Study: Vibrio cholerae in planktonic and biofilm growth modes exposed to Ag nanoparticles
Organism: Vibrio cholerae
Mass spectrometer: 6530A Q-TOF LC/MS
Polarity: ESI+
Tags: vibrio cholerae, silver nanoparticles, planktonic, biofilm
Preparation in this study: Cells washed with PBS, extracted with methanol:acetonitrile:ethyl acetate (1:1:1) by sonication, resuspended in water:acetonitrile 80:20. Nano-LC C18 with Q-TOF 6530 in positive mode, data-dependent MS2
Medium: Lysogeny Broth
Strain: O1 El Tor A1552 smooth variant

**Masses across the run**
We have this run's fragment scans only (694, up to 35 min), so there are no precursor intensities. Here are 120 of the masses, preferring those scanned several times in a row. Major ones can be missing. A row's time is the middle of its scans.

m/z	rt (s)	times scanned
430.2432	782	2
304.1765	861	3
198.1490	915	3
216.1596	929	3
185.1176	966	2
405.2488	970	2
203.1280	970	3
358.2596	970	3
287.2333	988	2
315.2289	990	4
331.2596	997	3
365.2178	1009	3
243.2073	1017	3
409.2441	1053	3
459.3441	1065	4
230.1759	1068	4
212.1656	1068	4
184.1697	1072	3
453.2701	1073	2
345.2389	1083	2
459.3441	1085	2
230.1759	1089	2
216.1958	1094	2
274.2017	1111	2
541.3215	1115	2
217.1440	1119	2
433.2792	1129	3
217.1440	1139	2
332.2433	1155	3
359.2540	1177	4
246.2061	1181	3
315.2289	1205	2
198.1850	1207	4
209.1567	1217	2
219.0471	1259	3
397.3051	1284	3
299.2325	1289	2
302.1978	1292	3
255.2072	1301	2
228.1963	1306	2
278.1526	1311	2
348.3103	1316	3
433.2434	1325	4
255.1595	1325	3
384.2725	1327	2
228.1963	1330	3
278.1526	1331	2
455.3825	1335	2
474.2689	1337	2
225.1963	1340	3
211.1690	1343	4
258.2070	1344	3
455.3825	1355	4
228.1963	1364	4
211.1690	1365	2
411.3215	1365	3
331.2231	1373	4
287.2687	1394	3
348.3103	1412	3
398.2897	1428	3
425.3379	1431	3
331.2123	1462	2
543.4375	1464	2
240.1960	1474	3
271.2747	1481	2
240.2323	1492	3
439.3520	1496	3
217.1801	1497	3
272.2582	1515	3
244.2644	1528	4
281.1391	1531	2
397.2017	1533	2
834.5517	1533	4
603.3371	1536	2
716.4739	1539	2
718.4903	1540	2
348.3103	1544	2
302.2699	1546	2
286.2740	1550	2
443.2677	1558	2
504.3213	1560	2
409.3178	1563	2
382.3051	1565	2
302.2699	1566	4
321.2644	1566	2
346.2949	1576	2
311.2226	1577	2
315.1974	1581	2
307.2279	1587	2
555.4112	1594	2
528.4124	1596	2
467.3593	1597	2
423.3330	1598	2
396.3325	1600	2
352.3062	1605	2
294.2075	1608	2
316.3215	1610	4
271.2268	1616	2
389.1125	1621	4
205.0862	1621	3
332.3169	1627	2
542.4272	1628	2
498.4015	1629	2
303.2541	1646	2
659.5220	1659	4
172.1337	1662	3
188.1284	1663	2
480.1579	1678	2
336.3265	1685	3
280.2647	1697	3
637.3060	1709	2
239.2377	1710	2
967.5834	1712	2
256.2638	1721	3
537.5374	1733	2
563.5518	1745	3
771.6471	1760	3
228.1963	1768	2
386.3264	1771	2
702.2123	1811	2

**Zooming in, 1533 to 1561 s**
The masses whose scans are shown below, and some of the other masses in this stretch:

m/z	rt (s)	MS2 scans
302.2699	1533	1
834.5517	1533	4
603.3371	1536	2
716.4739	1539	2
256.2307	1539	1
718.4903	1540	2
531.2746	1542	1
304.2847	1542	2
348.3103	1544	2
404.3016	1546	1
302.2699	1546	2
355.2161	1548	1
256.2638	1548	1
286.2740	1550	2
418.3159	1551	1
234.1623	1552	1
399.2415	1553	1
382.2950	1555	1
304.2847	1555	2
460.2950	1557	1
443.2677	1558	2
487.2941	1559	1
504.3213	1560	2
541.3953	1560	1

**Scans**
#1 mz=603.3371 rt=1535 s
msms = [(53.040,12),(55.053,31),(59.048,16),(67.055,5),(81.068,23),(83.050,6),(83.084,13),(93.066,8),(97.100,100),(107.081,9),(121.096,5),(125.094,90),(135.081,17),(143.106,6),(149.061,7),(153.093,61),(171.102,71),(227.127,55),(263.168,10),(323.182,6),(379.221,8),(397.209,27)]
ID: Tentative composition C30H51O12+.
Peaks:
  53.040 C4H5+
  55.053 C4H7+
  59.048 C3H7O+
  67.055 C5H7+
  81.068 C6H9+
  83.050 C5H7O+
  83.084 C6H11+
  97.100 C7H13+
  125.094 C8H13O+
  135.081 C9H11O+
  143.106 C8H15O2+
  149.061 C9H9O2+
  171.102 C9H15O3+
  227.127 C12H19O4+
  323.182 C18H27O5+

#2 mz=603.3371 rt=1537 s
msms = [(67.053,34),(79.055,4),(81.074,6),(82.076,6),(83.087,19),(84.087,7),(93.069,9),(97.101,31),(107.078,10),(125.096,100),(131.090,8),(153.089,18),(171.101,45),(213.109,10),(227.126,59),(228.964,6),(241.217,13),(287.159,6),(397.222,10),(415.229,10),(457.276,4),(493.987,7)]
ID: Tentative composition C30H51O12+.
Peaks:
  67.053 C5H7+
  83.087 C6H11+
  93.069 C7H9+
  97.101 C7H13+
  125.096 C8H13O+
  153.089 C9H13O2+
  171.101 C9H15O3+
  213.109 C11H17O4+
  227.126 C12H19O4+
  241.217 C15H29O2+
  397.222 C21H33O7+
  415.229 C21H35O8+

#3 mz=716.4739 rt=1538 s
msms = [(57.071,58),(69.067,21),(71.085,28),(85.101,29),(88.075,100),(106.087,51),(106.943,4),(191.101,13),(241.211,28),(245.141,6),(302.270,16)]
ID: Small ions: 106.087 C4H12NO2+, 88.075 C4H10NO+, 85.101 C6H13+, 71.085 C5H11+, 57.071 C4H9+.

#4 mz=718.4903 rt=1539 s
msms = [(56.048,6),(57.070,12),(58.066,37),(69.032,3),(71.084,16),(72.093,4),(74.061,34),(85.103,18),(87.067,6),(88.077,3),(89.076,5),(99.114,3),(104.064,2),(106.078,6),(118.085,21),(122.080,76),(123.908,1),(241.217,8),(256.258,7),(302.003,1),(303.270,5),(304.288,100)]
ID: Small ions: 122.080 C4H12NO3+, 118.085 C5H12NO2+, 74.061 C3H8NO+, 71.084 C5H11+, 58.066 C3H8N+, 57.070 C4H9+, 56.048 C3H6N+.

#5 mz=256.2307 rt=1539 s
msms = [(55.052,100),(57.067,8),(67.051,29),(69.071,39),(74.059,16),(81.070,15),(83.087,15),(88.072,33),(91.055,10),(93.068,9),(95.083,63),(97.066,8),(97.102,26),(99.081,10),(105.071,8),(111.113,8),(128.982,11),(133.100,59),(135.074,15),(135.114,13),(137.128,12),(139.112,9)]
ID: Small ions: 97.102 C7H13+, 97.066 C6H9O+, 83.087 C6H11+, 69.071 C5H9+, 55.052 C4H7+.

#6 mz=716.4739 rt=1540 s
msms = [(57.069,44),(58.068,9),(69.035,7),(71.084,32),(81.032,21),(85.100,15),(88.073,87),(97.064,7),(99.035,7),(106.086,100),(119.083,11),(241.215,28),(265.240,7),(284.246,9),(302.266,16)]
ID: Small ions: 106.086 C4H12NO2+, 85.100 C6H13+, 71.084 C5H11+, 69.035 C4H5O+, 57.069 C4H9+.

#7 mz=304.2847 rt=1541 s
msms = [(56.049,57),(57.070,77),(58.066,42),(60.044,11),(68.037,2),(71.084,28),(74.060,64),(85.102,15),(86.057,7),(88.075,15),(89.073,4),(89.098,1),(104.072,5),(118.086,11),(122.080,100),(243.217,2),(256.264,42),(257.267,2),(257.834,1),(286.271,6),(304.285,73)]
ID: C17H38NO3+; most likely C17H37NO3 as [M+H]+. No structure assigned. Estimated probability 0.83. Likely class: Organonitrogen compounds.
Structure candidates for C17H37NO3 [M+H]+, most likely first:
  N,N-bis(2-hydroxyethyl)tridecan-1-amine oxide, CCCCCCCCCCCCC[N+]([O-])(CCO)CCO (0.49)
  none of these (0.51)
Peaks:
  56.049 C3H6N+
  57.070 C4H9+
  58.066 C3H8N+
  60.044 C2H6NO+
  71.084 C5H11+
  74.060 C3H8NO+
  85.102 C6H13+
  88.075 C4H10NO+
  118.086 C5H12NO2+
  122.080 C4H12NO3+
  256.264 C16H34NO+ loss of CH4O2
  286.271 C17H36NO2+ loss of H2O
  304.285 C17H38NO3+ precursor

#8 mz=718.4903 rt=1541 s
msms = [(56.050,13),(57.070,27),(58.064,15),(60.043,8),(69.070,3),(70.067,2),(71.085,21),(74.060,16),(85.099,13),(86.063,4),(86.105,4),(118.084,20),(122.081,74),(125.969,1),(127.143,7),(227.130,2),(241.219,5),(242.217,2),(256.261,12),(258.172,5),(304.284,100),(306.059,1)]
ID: Small ions: 74.060 C3H8NO+, 71.085 C5H11+, 60.043 C2H6NO+, 58.064 C3H8N+, 57.070 C4H9+, 56.050 C3H6N+.

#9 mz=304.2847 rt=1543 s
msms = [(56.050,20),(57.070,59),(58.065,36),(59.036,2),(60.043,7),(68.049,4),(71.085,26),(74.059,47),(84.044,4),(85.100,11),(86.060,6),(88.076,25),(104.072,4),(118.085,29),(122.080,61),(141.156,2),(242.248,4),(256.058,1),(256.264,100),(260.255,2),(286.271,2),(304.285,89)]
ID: Composition C17H38NO3+; not identified further. Estimated probability 0.98.
Structure candidates for C17H37NO3 [M+H]+, most likely first:
  N,N-bis(2-hydroxyethyl)tridecan-1-amine oxide, CCCCCCCCCCCCC[N+]([O-])(CCO)CCO (0.52)
  none of these (0.48)
Peaks:
  56.050 C3H6N+
  57.070 C4H9+
  58.065 C3H8N+
  60.043 C2H6NO+
  71.085 C5H11+
  74.059 C3H8NO+
  85.100 C6H13+
  86.060 C4H8NO+
  88.076 C4H10NO+
  104.072 C4H10NO2+
  118.085 C5H12NO2+
  122.080 C4H12NO3+
  242.248 C15H32NO+ loss of C2H6O2
  256.264 C16H34NO+ loss of CH4O2
  304.285 C17H38NO3+ precursor

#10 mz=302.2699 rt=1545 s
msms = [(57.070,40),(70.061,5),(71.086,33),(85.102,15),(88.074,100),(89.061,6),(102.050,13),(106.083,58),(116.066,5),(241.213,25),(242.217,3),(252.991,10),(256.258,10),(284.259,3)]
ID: C17H36NO3+; most likely C17H35NO3 as [M+H]+. No structure assigned. Estimated probability 0.95.
Structure candidates for C17H35NO3 [M+H]+, most likely first:
  N,N-bis(2-hydroxyethyl)tridecanamide, CCCCCCCCCCCCC(=O)N(CCO)CCO (0.16)
  none of these (0.84)
Peaks:
  57.070 C4H9+
  71.086 C5H11+
  85.102 C6H13+
  88.074 C4H10NO+
  241.213 C15H29O2+ loss of C2H7NO

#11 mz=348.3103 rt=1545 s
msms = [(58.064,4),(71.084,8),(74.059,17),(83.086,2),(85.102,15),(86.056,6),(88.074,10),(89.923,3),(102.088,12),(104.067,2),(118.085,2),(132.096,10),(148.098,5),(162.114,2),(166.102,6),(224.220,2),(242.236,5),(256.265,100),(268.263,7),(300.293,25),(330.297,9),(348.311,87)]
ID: C19H42NO4+; most likely C19H41NO4 as [M+H]+. No structure assigned. Estimated probability 0.80. Likely class: Organonitrogen compounds.
Structure candidates for C19H41NO4 [M+H]+, most likely first:
  CCCCCCCCCCCCC[N+]([O-])(CCO)CCOCCO (in silico) (0.20)
  none of these (0.80)
Peaks:
  58.064 C3H8N+
  71.084 C5H11+
  74.059 C3H8NO+
  85.102 C6H13+
  88.074 C4H10NO+
  256.265 C16H34NO+ loss of C3H8O3
  268.263 C17H34NO+
  330.297 C19H40NO3+ loss of H2O
  348.311 C19H42NO4+ precursor

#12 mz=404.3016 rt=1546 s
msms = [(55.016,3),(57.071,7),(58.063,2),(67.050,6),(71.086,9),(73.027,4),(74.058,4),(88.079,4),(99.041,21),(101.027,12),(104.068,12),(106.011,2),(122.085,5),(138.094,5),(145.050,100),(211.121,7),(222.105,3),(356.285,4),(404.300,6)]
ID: Tentative composition C21H42NO6+. A better scan would help confirm this. Estimated probability 0.79.
Peaks:
  57.071 C4H9+
  71.086 C5H11+
  145.050 C6H9O4+
  404.300 C21H42NO6+ precursor

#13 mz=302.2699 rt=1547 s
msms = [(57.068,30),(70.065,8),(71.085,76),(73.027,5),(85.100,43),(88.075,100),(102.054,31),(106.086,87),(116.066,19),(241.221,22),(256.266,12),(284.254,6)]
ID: C17H36NO3+; most likely C17H35NO3 as [M+H]+. No structure assigned. Estimated probability 0.92. Likely class: Fatty Acyls.
Structure candidates for C17H35NO3 [M+H]+, most likely first:
  N,N-bis(2-hydroxyethyl)tridecanamide, CCCCCCCCCCCCC(=O)N(CCO)CCO (0.16)
  none of these (0.84)
Peaks:
  70.065 C4H8N+
  71.085 C5H11+
  73.027 C3H5O2+
  85.100 C6H13+
  88.075 C4H10NO+
  102.054 C4H8NO2+
  106.086 C4H12NO2+
  284.254 C17H34NO2+ loss of H2O

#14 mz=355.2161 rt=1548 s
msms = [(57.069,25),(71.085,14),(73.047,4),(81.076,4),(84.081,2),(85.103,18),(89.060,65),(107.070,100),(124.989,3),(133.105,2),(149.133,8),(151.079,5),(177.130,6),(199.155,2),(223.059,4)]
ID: Likely 2-(2-dodecoxyethoxy)ethyl hydrogen sulfate, CCCCCCCCCCCCOCCOCCOS(=O)(=O)O or a close isomer (C16H34O6S, [M+H]+). Estimated probability 0.71. Likely class: Organic sulfuric acids and derivatives.
Peaks:
  57.069 C4H9+
  71.085 C5H11+
  89.060 C4H9O2+
  107.070 C4H11O3+
  151.079 C6H15O2S+
  177.130 C9H21OS+

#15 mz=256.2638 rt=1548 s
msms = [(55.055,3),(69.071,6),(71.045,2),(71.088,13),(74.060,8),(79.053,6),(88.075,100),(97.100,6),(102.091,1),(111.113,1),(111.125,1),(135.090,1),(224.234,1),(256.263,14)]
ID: Likely Palmitamide, CCCCCCCCCCCCCCCC(N)=O or a close isomer (C16H33NO, [M+H]+). Estimated probability 0.76.
Structure candidates for C16H33NO [M+H]+, most likely first:
  Palmitamide, CCCCCCCCCCCCCCCC(N)=O (0.37)
  none of these (0.63)
Peaks:
  69.071 C5H9+
  74.060 C3H8NO+
  79.053 C6H7+
  88.075 C4H10NO+
  97.100 C7H13+
  256.263 C16H34NO+ precursor

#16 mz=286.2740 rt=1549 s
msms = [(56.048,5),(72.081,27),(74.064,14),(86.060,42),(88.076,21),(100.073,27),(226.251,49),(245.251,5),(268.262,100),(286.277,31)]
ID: C17H36NO2+; most likely C17H35NO2 as [M+H]+. No structure assigned. Estimated probability 0.85.
Peaks:
  56.048 C3H6N+
  72.081 C4H10N+
  86.060 C4H8NO+
  88.076 C4H10NO+
  226.251 C15H32N+ loss of C2H4O2
  268.262 C17H34NO+ loss of H2O

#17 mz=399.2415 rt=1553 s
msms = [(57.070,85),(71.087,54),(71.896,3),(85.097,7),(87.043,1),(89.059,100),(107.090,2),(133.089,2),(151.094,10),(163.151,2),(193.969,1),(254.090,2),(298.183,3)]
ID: Small ions: 89.059 C4H9O2+, 57.070 C4H9+.

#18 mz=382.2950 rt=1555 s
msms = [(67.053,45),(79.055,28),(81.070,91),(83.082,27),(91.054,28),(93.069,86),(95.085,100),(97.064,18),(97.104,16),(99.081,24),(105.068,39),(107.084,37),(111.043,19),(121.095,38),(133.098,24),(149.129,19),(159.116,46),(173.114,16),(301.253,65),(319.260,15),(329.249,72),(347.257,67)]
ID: Tentative composition C22H40NO4+. Estimated probability 0.86.
Peaks:
  67.053 C5H7+
  79.055 C6H7+
  81.070 C6H9+
  91.054 C7H7+
  93.069 C7H9+
  95.085 C7H11+
  97.064 C6H9O+
  99.081 C6H11O+
  105.068 C8H9+
  107.084 C8H11+
  111.043 C6H7O2+
  159.116 C12H15+
  301.253 C21H33O+
  319.260 C21H35O2+ loss of CH5NO2
  329.249 C22H33O2+ loss of 2 H2O + NH3
  347.257 C22H35O3+ loss of H2O + NH3

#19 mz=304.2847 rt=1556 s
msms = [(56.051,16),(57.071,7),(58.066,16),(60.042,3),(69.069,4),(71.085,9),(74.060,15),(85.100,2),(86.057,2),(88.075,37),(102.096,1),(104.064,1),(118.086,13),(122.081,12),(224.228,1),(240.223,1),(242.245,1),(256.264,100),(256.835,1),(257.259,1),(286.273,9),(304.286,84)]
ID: Composition C17H38NO3+; not identified further. Estimated probability 0.98. Likely class: Organonitrogen compounds.
Structure candidates for C17H37NO3 [M+H]+, most likely first:
  N,N-bis(2-hydroxyethyl)tridecan-1-amine oxide, CCCCCCCCCCCCC[N+]([O-])(CCO)CCO (0.52)
  none of these (0.48)
Peaks:
  56.051 C3H6N+
  57.071 C4H9+
  58.066 C3H8N+
  71.085 C5H11+
  74.060 C3H8NO+
  88.075 C4H10NO+
  118.086 C5H12NO2+
  122.081 C4H12NO3+
  256.264 C16H34NO+ loss of CH4O2
  286.273 C17H36NO2+ loss of H2O
  304.286 C17H38NO3+ precursor

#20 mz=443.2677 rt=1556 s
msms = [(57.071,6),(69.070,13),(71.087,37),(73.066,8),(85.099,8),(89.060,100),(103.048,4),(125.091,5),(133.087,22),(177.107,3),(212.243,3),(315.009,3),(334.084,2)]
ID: Tentative composition C20H43O8S+. Another ion of the same compound would help confirm this. Estimated probability 0.87.
Peaks:
  57.071 C4H9+
  69.070 C5H9+
  73.066 C4H9O+
  85.099 C6H13+
  89.060 C4H9O2+
  133.087 C6H13O3+

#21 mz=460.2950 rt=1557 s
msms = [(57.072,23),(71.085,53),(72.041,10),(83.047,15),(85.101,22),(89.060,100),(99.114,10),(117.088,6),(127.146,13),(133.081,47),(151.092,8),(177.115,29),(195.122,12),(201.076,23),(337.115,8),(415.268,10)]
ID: Tentative composition C20H46NO8S+. Estimated probability 0.89.
Peaks:
  71.085 C5H11+
  83.047 C5H7O+
  85.101 C6H13+
  89.060 C4H9O2+
  195.122 C8H19O5+
  201.076 C9H13O5+

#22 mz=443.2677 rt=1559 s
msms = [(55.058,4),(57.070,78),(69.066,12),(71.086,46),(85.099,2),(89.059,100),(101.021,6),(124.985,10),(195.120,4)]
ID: Tentative composition C20H43O8S+. Another ion of the same compound would help confirm this. Estimated probability 0.85.
Peaks:
  57.070 C4H9+
  71.086 C5H11+
  89.059 C4H9O2+

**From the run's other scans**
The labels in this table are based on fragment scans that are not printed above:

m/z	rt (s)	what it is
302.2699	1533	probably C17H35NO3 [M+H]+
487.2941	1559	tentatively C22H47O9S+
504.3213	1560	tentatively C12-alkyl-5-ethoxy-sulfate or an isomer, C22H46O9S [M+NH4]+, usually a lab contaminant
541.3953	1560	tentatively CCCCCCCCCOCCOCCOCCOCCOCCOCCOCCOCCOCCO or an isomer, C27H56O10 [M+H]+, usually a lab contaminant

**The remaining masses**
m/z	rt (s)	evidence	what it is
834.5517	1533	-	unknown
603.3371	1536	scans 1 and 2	tentatively C30H51O12+
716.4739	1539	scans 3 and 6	unknown
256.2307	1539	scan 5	unknown
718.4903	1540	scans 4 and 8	unknown
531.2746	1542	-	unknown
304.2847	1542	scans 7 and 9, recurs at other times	probably C17H37NO3 [M+H]+ (perhaps background, or a peak's tail)
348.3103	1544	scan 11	probably C19H41NO4 [M+H]+
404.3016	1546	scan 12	tentatively C21H42NO6+
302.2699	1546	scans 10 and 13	probably C17H35NO3 [M+H]+
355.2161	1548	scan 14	likely 2-(2-dodecoxyethoxy)ethyl hydrogen sulfate or an isomer, C16H34O6S [M+H]+, usually a lab contaminant
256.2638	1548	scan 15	likely Palmitamide or an isomer, C16H33NO [M+H]+, usually a lab contaminant
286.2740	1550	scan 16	probably C17H35NO2 [M+H]+
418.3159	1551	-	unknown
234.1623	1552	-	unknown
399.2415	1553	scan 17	unknown
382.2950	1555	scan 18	tentatively C22H40NO4+
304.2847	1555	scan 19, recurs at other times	C17H38NO3+ (perhaps background, or a peak's tail)
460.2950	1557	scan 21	tentatively C20H46NO8S+
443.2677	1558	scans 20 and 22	tentatively C20H43O8S+